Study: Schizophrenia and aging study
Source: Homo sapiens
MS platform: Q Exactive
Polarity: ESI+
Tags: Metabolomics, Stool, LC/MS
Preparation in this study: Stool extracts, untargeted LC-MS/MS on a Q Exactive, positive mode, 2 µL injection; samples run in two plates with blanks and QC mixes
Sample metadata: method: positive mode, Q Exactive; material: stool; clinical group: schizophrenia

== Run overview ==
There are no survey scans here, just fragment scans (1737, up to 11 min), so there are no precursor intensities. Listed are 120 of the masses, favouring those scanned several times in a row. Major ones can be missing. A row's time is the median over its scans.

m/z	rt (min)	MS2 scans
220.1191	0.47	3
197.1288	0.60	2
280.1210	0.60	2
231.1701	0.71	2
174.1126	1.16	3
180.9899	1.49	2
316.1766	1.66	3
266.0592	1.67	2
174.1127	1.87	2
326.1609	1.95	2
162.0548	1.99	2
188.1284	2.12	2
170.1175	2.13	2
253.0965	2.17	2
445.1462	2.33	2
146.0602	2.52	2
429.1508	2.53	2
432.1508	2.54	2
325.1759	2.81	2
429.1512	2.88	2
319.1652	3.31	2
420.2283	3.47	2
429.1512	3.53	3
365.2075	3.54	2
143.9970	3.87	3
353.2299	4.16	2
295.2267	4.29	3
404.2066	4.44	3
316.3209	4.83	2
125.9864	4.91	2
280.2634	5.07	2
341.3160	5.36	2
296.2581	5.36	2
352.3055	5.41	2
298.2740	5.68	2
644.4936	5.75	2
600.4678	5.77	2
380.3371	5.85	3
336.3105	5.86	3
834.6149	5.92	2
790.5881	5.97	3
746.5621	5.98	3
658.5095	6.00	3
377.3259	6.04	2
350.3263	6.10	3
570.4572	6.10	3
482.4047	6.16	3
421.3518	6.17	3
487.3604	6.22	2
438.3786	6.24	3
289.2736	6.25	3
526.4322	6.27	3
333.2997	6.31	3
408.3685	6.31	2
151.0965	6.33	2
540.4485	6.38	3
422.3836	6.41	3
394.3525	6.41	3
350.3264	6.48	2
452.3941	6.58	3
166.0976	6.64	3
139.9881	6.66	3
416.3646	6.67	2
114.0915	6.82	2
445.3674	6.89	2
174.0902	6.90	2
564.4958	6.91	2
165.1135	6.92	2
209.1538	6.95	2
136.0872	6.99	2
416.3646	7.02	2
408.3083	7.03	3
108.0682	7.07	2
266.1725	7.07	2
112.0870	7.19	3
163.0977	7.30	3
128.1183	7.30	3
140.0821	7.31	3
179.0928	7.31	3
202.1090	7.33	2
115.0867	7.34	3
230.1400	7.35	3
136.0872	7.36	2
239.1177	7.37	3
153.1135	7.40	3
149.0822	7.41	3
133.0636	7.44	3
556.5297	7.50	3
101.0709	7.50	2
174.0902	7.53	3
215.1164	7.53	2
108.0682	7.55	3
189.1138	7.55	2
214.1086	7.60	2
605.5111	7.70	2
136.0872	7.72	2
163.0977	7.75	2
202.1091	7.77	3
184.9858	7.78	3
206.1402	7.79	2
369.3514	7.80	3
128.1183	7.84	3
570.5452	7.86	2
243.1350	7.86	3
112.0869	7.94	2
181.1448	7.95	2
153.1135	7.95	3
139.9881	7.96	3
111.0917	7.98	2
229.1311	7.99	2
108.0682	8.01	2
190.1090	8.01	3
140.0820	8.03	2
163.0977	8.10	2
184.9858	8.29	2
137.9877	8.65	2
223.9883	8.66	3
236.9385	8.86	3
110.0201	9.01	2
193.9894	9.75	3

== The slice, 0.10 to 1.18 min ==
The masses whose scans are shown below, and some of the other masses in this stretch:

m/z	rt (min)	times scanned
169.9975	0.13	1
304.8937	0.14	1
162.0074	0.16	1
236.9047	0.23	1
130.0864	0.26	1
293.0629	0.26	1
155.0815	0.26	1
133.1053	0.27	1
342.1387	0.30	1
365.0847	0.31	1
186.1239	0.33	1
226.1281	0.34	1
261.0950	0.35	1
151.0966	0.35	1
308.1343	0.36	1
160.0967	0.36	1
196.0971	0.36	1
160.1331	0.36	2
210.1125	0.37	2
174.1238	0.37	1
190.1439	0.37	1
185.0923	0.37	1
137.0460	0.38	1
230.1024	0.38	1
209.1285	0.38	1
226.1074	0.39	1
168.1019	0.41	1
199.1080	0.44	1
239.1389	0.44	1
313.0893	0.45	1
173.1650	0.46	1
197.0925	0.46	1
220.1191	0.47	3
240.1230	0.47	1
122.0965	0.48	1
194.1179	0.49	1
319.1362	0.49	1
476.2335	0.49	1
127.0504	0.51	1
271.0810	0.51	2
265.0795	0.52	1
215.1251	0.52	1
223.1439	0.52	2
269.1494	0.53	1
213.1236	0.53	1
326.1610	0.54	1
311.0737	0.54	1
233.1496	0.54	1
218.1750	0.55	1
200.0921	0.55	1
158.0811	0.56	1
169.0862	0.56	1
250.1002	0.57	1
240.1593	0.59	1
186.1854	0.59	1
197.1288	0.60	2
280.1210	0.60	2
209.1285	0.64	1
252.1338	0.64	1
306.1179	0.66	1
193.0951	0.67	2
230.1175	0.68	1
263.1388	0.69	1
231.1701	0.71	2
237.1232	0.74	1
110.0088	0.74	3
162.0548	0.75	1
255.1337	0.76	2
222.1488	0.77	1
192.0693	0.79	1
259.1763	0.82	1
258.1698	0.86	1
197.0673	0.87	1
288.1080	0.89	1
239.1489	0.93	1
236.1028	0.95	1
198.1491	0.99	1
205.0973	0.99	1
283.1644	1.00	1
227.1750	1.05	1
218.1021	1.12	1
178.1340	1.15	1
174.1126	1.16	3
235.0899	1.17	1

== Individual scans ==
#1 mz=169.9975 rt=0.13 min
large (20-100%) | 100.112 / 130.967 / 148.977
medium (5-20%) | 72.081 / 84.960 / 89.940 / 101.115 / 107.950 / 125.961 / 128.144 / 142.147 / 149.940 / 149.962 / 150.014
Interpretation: No annotation.

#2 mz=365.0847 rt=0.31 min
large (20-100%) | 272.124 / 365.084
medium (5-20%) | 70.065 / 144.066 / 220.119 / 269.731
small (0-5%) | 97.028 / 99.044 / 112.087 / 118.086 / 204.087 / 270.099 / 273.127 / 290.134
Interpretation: Fragments with one fitting formula: 144.066 C6H10NO3+, 118.086 C5H12NO2+, 112.087 C5H10N3+, 99.044 C5H7O2+, 97.028 C5H5O2+, 70.065 C4H8N+. Commonly read as 70.065 (proline immonium), though other structures fit.

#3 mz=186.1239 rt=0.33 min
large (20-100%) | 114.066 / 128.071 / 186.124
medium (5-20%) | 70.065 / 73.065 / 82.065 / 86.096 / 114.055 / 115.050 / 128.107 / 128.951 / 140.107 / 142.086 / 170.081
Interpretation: Ion C8H16N3O2+, likely [M+H]+ of C8H15N3O2; structure open.
Fragment ions:
- 70.065 C4H8N+
- 73.065 C4H9O+
- 82.065 C5H8N+
- 86.096 C5H12N+
- 114.055 C5H8NO2+
- 114.066 C4H8N3O+
- 115.050 C4H7N2O2+
- 128.071 C6H10NO2+
- 128.107 C7H14NO+
- 142.086 C7H12NO2+
- 186.124 C8H16N3O2+ (precursor)

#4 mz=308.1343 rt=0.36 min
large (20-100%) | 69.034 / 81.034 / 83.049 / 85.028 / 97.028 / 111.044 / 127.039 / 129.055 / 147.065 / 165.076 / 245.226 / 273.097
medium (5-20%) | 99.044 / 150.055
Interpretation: Ion C12H22NO8+, likely [M+NH4]+ of C12H18O8; structure open.
Fragment ions:
- 69.034 C4H5O+
- 81.034 C5H5O+
- 83.049 C5H7O+
- 85.028 C4H5O2+
- 97.028 C5H5O2+
- 99.044 C5H7O2+
- 111.044 C6H7O2+
- 127.039 C6H7O3+
- 129.055 C6H9O3+
- 147.065 C6H11O4+
- 150.055 C8H8NO2+
- 165.076 C6H13O5+
- 273.097 C12H17O7+

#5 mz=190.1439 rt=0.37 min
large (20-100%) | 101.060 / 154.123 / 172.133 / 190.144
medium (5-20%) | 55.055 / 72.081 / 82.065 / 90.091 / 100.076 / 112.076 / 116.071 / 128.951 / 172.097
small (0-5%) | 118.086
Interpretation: Ion C9H20NO3+, likely [M+H]+ of C9H19NO3; structure open.
Fragment ions:
- 55.055 C4H7+
- 72.081 C4H10N+
- 82.065 C5H8N+
- 90.091 C4H12NO+
- 100.076 C5H10NO+
- 101.060 C5H9O2+
- 112.076 C6H10NO+
- 116.071 C5H10NO2+
- 118.086 C5H12NO2+
- 154.123 C9H16NO+
- 172.133 C9H18NO2+
- 190.144 C9H20NO3+ (precursor)
Candidates for C9H19NO3 [M+H]+, with the chance of each:
- CC(O)C(C)NCCCCC(=O)O (in silico) (8%)
- 5-(4-hydroxybutylamino)pentanoic acid, O=C(O)CCCCNCCCCO (7%)
- other (85%)

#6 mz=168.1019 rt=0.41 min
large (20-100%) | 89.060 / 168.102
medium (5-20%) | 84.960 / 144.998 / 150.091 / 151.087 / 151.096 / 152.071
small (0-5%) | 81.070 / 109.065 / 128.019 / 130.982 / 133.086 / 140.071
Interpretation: The ion is C9H14NO2+.
Fragment ions:
- 81.070 C6H9+
- 109.065 C7H9O+
- 140.071 C7H10NO2+
- 150.091 C9H12NO+
- 152.071 C8H10NO2+
- 168.102 C9H14NO2+ (precursor)

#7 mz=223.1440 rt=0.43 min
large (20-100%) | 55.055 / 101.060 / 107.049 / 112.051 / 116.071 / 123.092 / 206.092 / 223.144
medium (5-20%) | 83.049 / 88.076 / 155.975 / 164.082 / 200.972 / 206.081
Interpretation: The ion is C12H19N2O2+.
Fragment ions:
- 55.055 C4H7+
- 83.049 C5H7O+
- 88.076 C4H10NO+
- 101.060 C5H9O2+
- 107.049 C7H7O+
- 116.071 C5H10NO2+
- 123.092 C7H11N2+
- 223.144 C12H19N2O2+ (precursor)

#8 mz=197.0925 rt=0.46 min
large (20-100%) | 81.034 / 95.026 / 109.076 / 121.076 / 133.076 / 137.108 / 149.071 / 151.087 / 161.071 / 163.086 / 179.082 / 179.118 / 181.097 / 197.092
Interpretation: The ion is C9H13N2O3+.
Fragment ions:
- 81.034 C5H5O+
- 109.076 C6H9N2+
- 121.076 C7H9N2+
- 133.076 C8H9N2+
- 149.071 C8H9N2O+
- 151.087 C8H11N2O+
- 161.071 C9H9N2O+
- 179.082 C9H11N2O2+
- 197.092 C9H13N2O3+ (precursor)

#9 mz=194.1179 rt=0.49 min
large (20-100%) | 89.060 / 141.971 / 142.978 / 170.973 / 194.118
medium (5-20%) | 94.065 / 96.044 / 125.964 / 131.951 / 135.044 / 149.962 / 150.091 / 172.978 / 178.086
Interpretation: The ion is C11H16NO2+. This scan alone may not settle the call.

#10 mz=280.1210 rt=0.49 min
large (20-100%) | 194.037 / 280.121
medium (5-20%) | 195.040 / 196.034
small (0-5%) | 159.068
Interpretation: Ion C14H19ClN3O+, likely [M+H]+ of C14H18ClN3O; structure open.
Fragment ions:
- 194.037 C10H9ClNO+
- 280.121 C14H19ClN3O+ (precursor)
Candidates for C14H18ClN3O [M+H]+, with the chance of each:
- 6-chloro-5-(2-piperazin-1-ylethyl)-1,3-dihydroindol-2-one, O=C1Cc2cc(CCN3CCNCC3)c(Cl)cc2N1 (46%)
- other (54%)

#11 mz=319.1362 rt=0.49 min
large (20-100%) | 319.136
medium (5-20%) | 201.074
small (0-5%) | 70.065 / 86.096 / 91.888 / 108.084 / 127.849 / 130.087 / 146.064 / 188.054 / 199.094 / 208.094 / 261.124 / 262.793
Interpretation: Fragments with one fitting formula: 86.096 C5H12N+, 70.065 C4H8N+. Commonly read as 86.096 (leucine or isoleucine immonium), 70.065 (proline immonium), though other structures fit.

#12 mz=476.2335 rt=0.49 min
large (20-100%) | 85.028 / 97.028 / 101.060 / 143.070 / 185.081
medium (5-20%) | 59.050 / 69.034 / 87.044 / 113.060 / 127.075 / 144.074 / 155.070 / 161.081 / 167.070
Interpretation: Ion C18H38NO13+, likely [M+NH4]+ of C18H34O13; structure open.
Fragment ions:
- 59.050 C3H7O+
- 69.034 C4H5O+
- 85.028 C4H5O2+
- 87.044 C4H7O2+
- 97.028 C5H5O2+
- 101.060 C5H9O2+
- 113.060 C6H9O2+
- 127.075 C7H11O2+
- 143.070 C7H11O3+
- 155.070 C8H11O3+
- 161.081 C7H13O4+
- 167.070 C9H11O3+
- 185.081 C9H13O4+

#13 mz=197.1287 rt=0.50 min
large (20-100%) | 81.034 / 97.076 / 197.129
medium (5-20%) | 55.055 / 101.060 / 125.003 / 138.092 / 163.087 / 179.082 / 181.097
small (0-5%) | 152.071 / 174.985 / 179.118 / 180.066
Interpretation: Tentative composition C10H17N2O2+. This scan alone may not settle the call.
Fragment ions:
- 55.055 C4H7+
- 81.034 C5H5O+
- 97.076 C5H9N2+
- 101.060 C5H9O2+
- 138.092 C8H12NO+
- 152.071 C8H10NO2+
- 163.087 C9H11N2O+
- 179.118 C10H15N2O+
- 181.097 C9H13N2O2+
- 197.129 C10H17N2O2+ (precursor)

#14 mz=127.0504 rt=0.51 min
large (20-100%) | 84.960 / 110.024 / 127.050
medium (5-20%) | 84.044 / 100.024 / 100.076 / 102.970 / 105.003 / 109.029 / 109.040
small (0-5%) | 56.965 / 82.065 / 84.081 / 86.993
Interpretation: [M+H]+ of C5H6N2O2, probably Thymine, Cc1cnc(O)nc1O.

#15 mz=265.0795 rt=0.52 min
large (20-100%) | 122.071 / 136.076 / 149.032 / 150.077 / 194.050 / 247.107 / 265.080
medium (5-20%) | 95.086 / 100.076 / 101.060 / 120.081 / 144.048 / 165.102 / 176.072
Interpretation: The ion is C10H14N2NaO5+. This scan alone may not settle the call.

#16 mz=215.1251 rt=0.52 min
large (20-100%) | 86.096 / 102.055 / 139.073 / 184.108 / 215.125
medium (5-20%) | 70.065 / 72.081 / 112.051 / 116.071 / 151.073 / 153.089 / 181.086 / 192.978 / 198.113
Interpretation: Ion C7H15N6O2+, likely [M+H]+ of C7H14N6O2; structure open. This scan alone may not settle the call.
Fragment ions:
- 70.065 C4H8N+
- 72.081 C4H10N+
- 102.055 C4H8NO2+
- 112.051 C4H6N3O+
- 215.125 C7H15N6O2+ (precursor)

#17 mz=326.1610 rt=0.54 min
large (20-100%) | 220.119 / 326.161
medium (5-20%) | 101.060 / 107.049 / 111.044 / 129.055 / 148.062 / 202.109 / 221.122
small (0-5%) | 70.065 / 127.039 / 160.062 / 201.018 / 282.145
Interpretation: Fragments with one fitting formula: 148.062 C6H6N5+, 129.055 C6H9O3+, 111.044 C6H7O2+, 107.049 C7H7O+, 101.060 C5H9O2+. Formula candidates: C17H20N5O2+ 0.27.

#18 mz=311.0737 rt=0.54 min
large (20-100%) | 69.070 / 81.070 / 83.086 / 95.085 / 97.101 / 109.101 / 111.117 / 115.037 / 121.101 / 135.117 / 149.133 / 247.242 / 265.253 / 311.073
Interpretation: Ion C12H16NaO8+, likely [M+Na]+ of C12H16O8; structure open. This ion alone may not settle the call.
Fragment ions:
- 69.070 C5H9+
- 81.070 C6H9+
- 83.086 C6H11+
- 95.085 C7H11+
- 97.101 C7H13+
- 109.101 C8H13+
- 111.117 C8H15+
- 115.037 C3H8NaO3+
- 121.101 C9H13+
- 311.073 C12H16NaO8+ (precursor)

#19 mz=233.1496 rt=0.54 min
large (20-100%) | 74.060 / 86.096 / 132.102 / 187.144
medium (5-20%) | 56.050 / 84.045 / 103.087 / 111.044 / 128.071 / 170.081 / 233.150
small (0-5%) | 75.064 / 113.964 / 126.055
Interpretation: Ion C10H21N2O4+, likely [M+H]+ of C10H20N2O4; structure open.
Fragment ions:
- 56.050 C3H6N+
- 74.060 C3H8NO+
- 84.045 C4H6NO+
- 86.096 C5H12N+
- 103.087 C4H11N2O+
- 111.044 C6H7O2+
- 126.055 C6H8NO2+
- 128.071 C6H10NO2+
- 132.102 C6H14NO2+
- 170.081 C8H12NO3+
- 187.144 C9H19N2O2+
- 233.150 C10H21N2O4+ (precursor)

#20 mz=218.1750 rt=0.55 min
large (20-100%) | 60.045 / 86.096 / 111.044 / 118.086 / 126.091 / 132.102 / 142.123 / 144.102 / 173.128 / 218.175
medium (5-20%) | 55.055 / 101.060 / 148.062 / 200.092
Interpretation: The ion is C11H24NO3+.
Fragment ions:
- 55.055 C4H7+
- 60.045 C2H6NO+
- 86.096 C5H12N+
- 101.060 C5H9O2+
- 111.044 C6H7O2+
- 118.086 C5H12NO2+
- 132.102 C6H14NO2+
- 142.123 C8H16NO+
- 144.102 C7H14NO2+
- 218.175 C11H24NO3+ (precursor)

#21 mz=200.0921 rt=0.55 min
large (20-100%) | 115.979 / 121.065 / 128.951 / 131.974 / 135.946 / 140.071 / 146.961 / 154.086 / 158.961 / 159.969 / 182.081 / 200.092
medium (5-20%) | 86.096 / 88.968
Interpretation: Tentative composition C9H14NO4+. This scan alone may not settle the call. Much of the strong signal is not assigned to this ion.

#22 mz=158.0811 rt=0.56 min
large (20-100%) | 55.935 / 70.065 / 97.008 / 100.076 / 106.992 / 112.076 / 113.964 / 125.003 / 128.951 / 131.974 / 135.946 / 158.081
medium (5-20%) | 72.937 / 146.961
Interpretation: Ion C7H12NO3+, likely [M+H]+ of C7H11NO3; structure open. Much of the strong signal is not assigned to this ion.

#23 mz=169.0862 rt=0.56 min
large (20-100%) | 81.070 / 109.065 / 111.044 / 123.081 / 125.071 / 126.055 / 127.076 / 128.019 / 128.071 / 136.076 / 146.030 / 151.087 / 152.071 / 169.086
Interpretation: Precursor loses C2H2O to 127.076, CH2O2 to 123.081, C2H4O2 to 109.065. Fragments with one fitting formula: 128.071 C6H10NO2+, 127.076 C7H11O2+, 126.055 C6H8NO2+, 125.071 C6H9N2O+, 123.081 C8H11O+, 111.044 C6H7O2+, 109.065 C7H9O+, 81.070 C6H9+.

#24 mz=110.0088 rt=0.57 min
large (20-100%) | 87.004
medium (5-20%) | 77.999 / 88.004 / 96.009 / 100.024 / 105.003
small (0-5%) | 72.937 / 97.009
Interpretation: Likely magnesium adduct ion: MgC3H4NO2+.

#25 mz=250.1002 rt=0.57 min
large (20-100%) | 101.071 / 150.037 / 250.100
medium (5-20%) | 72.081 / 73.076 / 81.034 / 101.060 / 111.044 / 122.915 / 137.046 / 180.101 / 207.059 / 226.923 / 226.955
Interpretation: Fragments with one fitting formula: 81.034 C5H5O+, 73.076 C3H9N2+, 72.081 C4H10N+.

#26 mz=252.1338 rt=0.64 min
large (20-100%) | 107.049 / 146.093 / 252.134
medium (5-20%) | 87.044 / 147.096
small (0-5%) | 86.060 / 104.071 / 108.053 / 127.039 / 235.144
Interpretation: Ion C12H18N3O3+, likely [M+H]+ of C12H17N3O3; structure open.
Fragment ions:
- 87.044 C4H7O2+
- 104.071 C4H10NO2+
- 107.049 C7H7O+
- 146.093 C5H12N3O2+
- 252.134 C12H18N3O3+ (precursor)

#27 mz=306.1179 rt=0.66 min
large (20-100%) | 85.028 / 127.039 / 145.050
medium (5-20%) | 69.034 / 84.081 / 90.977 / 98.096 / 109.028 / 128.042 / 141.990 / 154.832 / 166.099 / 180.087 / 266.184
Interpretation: Ion C12H20NO8+, likely [M+NH4]+ of C12H16O8; structure open. Likely class: Organooxygen compounds.
Fragment ions:
- 69.034 C4H5O+
- 85.028 C4H5O2+
- 109.028 C6H5O2+
- 127.039 C6H7O3+
- 145.050 C6H9O4+
- 180.087 C6H14NO5+
Candidates for C12H16O8 [M+NH4]+, with the chance of each:
- 2-(2,4-dihydroxyphenoxy)-6-(hydroxymethyl)oxane-3,4,5-triol, OCC1OC(Oc2ccc(O)cc2O)C(O)C(O)C1O (7%)
- Glucosylisomaltol, CC(=O)c1occc1OC1OC(CO)C(O)C(O)C1O (5%)
- 2-(2,5-dihydroxyphenoxy)-6-(hydroxymethyl)oxane-3,4,5-triol, OCC1OC(Oc2cc(O)ccc2O)C(O)C(O)C1O (3%)
- O=c1cccc(COC2OC(CO)C(O)C(O)C2O)o1 (3%)
- other (82%)

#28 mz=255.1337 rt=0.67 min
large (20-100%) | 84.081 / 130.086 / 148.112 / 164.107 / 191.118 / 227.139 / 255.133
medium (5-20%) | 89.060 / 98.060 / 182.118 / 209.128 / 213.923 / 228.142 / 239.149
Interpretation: The ion is C12H19N2O4+. Likely class: Carboxylic acids and derivatives.
Fragment ions:
- 84.081 C5H10N+
- 89.060 C4H9O2+
- 98.060 C5H8NO+
- 130.086 C6H12NO2+
- 148.112 C10H14N+
- 164.107 C10H14NO+
- 182.118 C10H16NO2+
- 191.118 C11H15N2O+
- 209.128 C11H17N2O2+
- 227.139 C11H19N2O3+
- 255.133 C12H19N2O4+ (precursor)

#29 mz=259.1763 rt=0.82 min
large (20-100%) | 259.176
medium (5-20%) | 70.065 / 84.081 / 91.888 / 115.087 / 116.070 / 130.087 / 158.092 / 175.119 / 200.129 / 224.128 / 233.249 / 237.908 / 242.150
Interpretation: Ion C11H23N4O3+, likely [M+H]+ of C11H22N4O3; structure open. Likely class: Carboxylic acids and derivatives.
Fragment ions:
- 70.065 C4H8N+
- 84.081 C5H10N+
- 115.087 C5H11N2O+
- 116.070 C5H10NO2+
- 130.087 C6H12NO2+
- 158.092 C6H12N3O2+
- 175.119 C6H15N4O2+
- 200.129 C10H18NO3+
- 242.150 C11H20N3O3+
- 259.176 C11H23N4O3+ (precursor)
Candidates for C11H22N4O3 [M+H]+, with the chance of each:
- Arg-C5:0, CCCCC(=O)NC(CCCNC(=N)N)C(=O)O (in silico) (11%)
- CC(C)CC(=O)NC(CCCNC(=N)N)C(=O)O (in silico) (7%)
- other (82%)

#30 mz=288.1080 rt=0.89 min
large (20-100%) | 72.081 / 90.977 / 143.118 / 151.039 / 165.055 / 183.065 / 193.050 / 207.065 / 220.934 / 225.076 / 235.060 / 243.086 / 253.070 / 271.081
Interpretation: The ion is C12H18NO7+.
Fragment ions:
- 151.039 C8H7O3+
- 165.055 C9H9O3+
- 183.065 C9H11O4+
- 193.050 C10H9O4+
- 207.065 C11H11O4+
- 225.076 C11H13O5+
- 235.060 C12H11O5+
- 243.086 C11H15O6+
- 253.070 C12H13O6+
- 271.081 C12H15O7+

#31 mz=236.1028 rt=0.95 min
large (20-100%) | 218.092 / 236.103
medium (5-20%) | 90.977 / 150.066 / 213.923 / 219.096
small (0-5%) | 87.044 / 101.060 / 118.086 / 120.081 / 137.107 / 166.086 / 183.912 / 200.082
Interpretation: Tentative composition C11H14N3O3+.
Fragment ions:
- 101.060 C5H9O2+
- 120.081 C8H10N+
- 137.107 C8H13N2+
- 150.066 C7H8N3O+
- 166.086 C9H12NO2+
- 218.092 C11H12N3O2+
- 236.103 C11H14N3O3+ (precursor)

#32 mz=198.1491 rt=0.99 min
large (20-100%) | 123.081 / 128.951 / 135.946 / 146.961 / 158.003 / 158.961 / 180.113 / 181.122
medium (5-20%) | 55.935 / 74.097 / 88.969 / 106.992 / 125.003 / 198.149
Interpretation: Tentative composition C11H20NO2+. Much of the strong signal is not assigned to this ion.

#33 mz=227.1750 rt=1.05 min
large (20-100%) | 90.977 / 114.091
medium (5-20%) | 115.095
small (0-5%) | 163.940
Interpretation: The ion is C12H23N2O2+.
Fragment ions:
- 114.091 C6H12NO+

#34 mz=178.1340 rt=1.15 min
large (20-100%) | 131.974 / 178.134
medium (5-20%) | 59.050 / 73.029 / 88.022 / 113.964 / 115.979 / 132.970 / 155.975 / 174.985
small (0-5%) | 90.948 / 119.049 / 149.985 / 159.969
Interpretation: Unknown.

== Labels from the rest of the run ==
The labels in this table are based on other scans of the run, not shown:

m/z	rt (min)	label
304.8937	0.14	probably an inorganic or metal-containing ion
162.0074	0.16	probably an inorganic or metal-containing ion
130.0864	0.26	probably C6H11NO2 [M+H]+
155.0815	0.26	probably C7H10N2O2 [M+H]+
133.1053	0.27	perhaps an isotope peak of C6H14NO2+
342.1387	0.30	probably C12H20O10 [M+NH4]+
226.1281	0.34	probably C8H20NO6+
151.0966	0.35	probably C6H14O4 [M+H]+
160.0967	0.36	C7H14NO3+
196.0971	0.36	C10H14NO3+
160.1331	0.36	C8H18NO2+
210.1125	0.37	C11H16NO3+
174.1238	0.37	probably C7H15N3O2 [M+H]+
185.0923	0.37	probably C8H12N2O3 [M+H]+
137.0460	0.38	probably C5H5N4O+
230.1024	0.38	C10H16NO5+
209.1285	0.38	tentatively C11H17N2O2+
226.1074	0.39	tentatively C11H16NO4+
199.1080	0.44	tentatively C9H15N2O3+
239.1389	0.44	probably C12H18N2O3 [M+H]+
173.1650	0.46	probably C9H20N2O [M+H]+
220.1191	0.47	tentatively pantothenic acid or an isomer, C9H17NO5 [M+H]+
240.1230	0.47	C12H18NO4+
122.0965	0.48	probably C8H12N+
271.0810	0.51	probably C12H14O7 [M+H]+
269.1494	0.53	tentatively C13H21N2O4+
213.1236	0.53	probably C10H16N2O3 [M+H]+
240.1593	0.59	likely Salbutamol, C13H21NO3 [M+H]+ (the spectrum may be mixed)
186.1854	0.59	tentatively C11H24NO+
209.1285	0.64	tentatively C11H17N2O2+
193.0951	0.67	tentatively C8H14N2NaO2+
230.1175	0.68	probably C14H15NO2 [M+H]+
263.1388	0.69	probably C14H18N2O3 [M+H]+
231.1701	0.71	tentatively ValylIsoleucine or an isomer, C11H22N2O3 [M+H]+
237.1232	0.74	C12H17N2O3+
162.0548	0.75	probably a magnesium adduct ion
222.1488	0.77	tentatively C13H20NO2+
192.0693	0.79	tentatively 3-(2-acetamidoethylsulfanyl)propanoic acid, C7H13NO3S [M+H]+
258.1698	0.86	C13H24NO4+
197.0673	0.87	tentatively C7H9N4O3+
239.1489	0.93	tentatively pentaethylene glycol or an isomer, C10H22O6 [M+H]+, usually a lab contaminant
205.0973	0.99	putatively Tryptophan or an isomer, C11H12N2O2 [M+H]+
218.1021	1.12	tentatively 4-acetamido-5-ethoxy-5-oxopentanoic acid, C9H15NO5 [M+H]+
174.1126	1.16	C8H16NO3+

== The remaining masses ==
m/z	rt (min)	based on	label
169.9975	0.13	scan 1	unknown
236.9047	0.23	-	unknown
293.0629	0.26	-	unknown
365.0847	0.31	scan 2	unknown
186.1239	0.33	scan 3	probably C8H15N3O2 [M+H]+
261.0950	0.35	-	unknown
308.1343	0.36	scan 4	probably C12H18O8 [M+NH4]+
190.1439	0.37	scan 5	probably C9H19NO3 [M+H]+
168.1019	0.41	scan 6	C9H14NO2+
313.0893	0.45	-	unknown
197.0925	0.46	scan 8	C9H13N2O3+
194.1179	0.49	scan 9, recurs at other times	probably C11H16NO2+ (perhaps background, or a peak's tail)
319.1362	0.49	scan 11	unknown
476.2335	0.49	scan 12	probably C18H34O13 [M+NH4]+
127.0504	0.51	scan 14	likely Thymine, C5H6N2O2 [M+H]+
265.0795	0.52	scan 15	probably C10H14N2NaO5+
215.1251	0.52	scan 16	probably C7H14N6O2 [M+H]+
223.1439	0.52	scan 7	C12H19N2O2+
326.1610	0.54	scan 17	unknown
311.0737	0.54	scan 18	probably C12H16O8 [M+Na]+
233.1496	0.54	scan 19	probably C10H20N2O4 [M+H]+
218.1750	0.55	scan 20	C11H24NO3+
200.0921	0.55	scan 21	tentatively C9H14NO4+ (the spectrum may be mixed)
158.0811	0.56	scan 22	probably C7H11NO3 [M+H]+ (the spectrum may be mixed)
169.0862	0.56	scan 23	unknown
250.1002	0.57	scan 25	unknown
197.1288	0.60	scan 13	tentatively C10H17N2O2+
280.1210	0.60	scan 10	probably C14H18ClN3O [M+H]+
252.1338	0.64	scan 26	probably C12H17N3O3 [M+H]+
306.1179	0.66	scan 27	probably C12H16O8 [M+NH4]+
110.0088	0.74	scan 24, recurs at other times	probably a magnesium adduct ion (perhaps background, or a peak's tail)
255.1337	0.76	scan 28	C12H19N2O4+
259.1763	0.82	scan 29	probably C11H22N4O3 [M+H]+
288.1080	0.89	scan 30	C12H18NO7+
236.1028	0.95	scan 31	tentatively C11H14N3O3+
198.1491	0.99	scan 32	tentatively C11H20NO2+ (the spectrum may be mixed)
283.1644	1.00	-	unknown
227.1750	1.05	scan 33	C12H23N2O2+
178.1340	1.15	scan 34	unknown
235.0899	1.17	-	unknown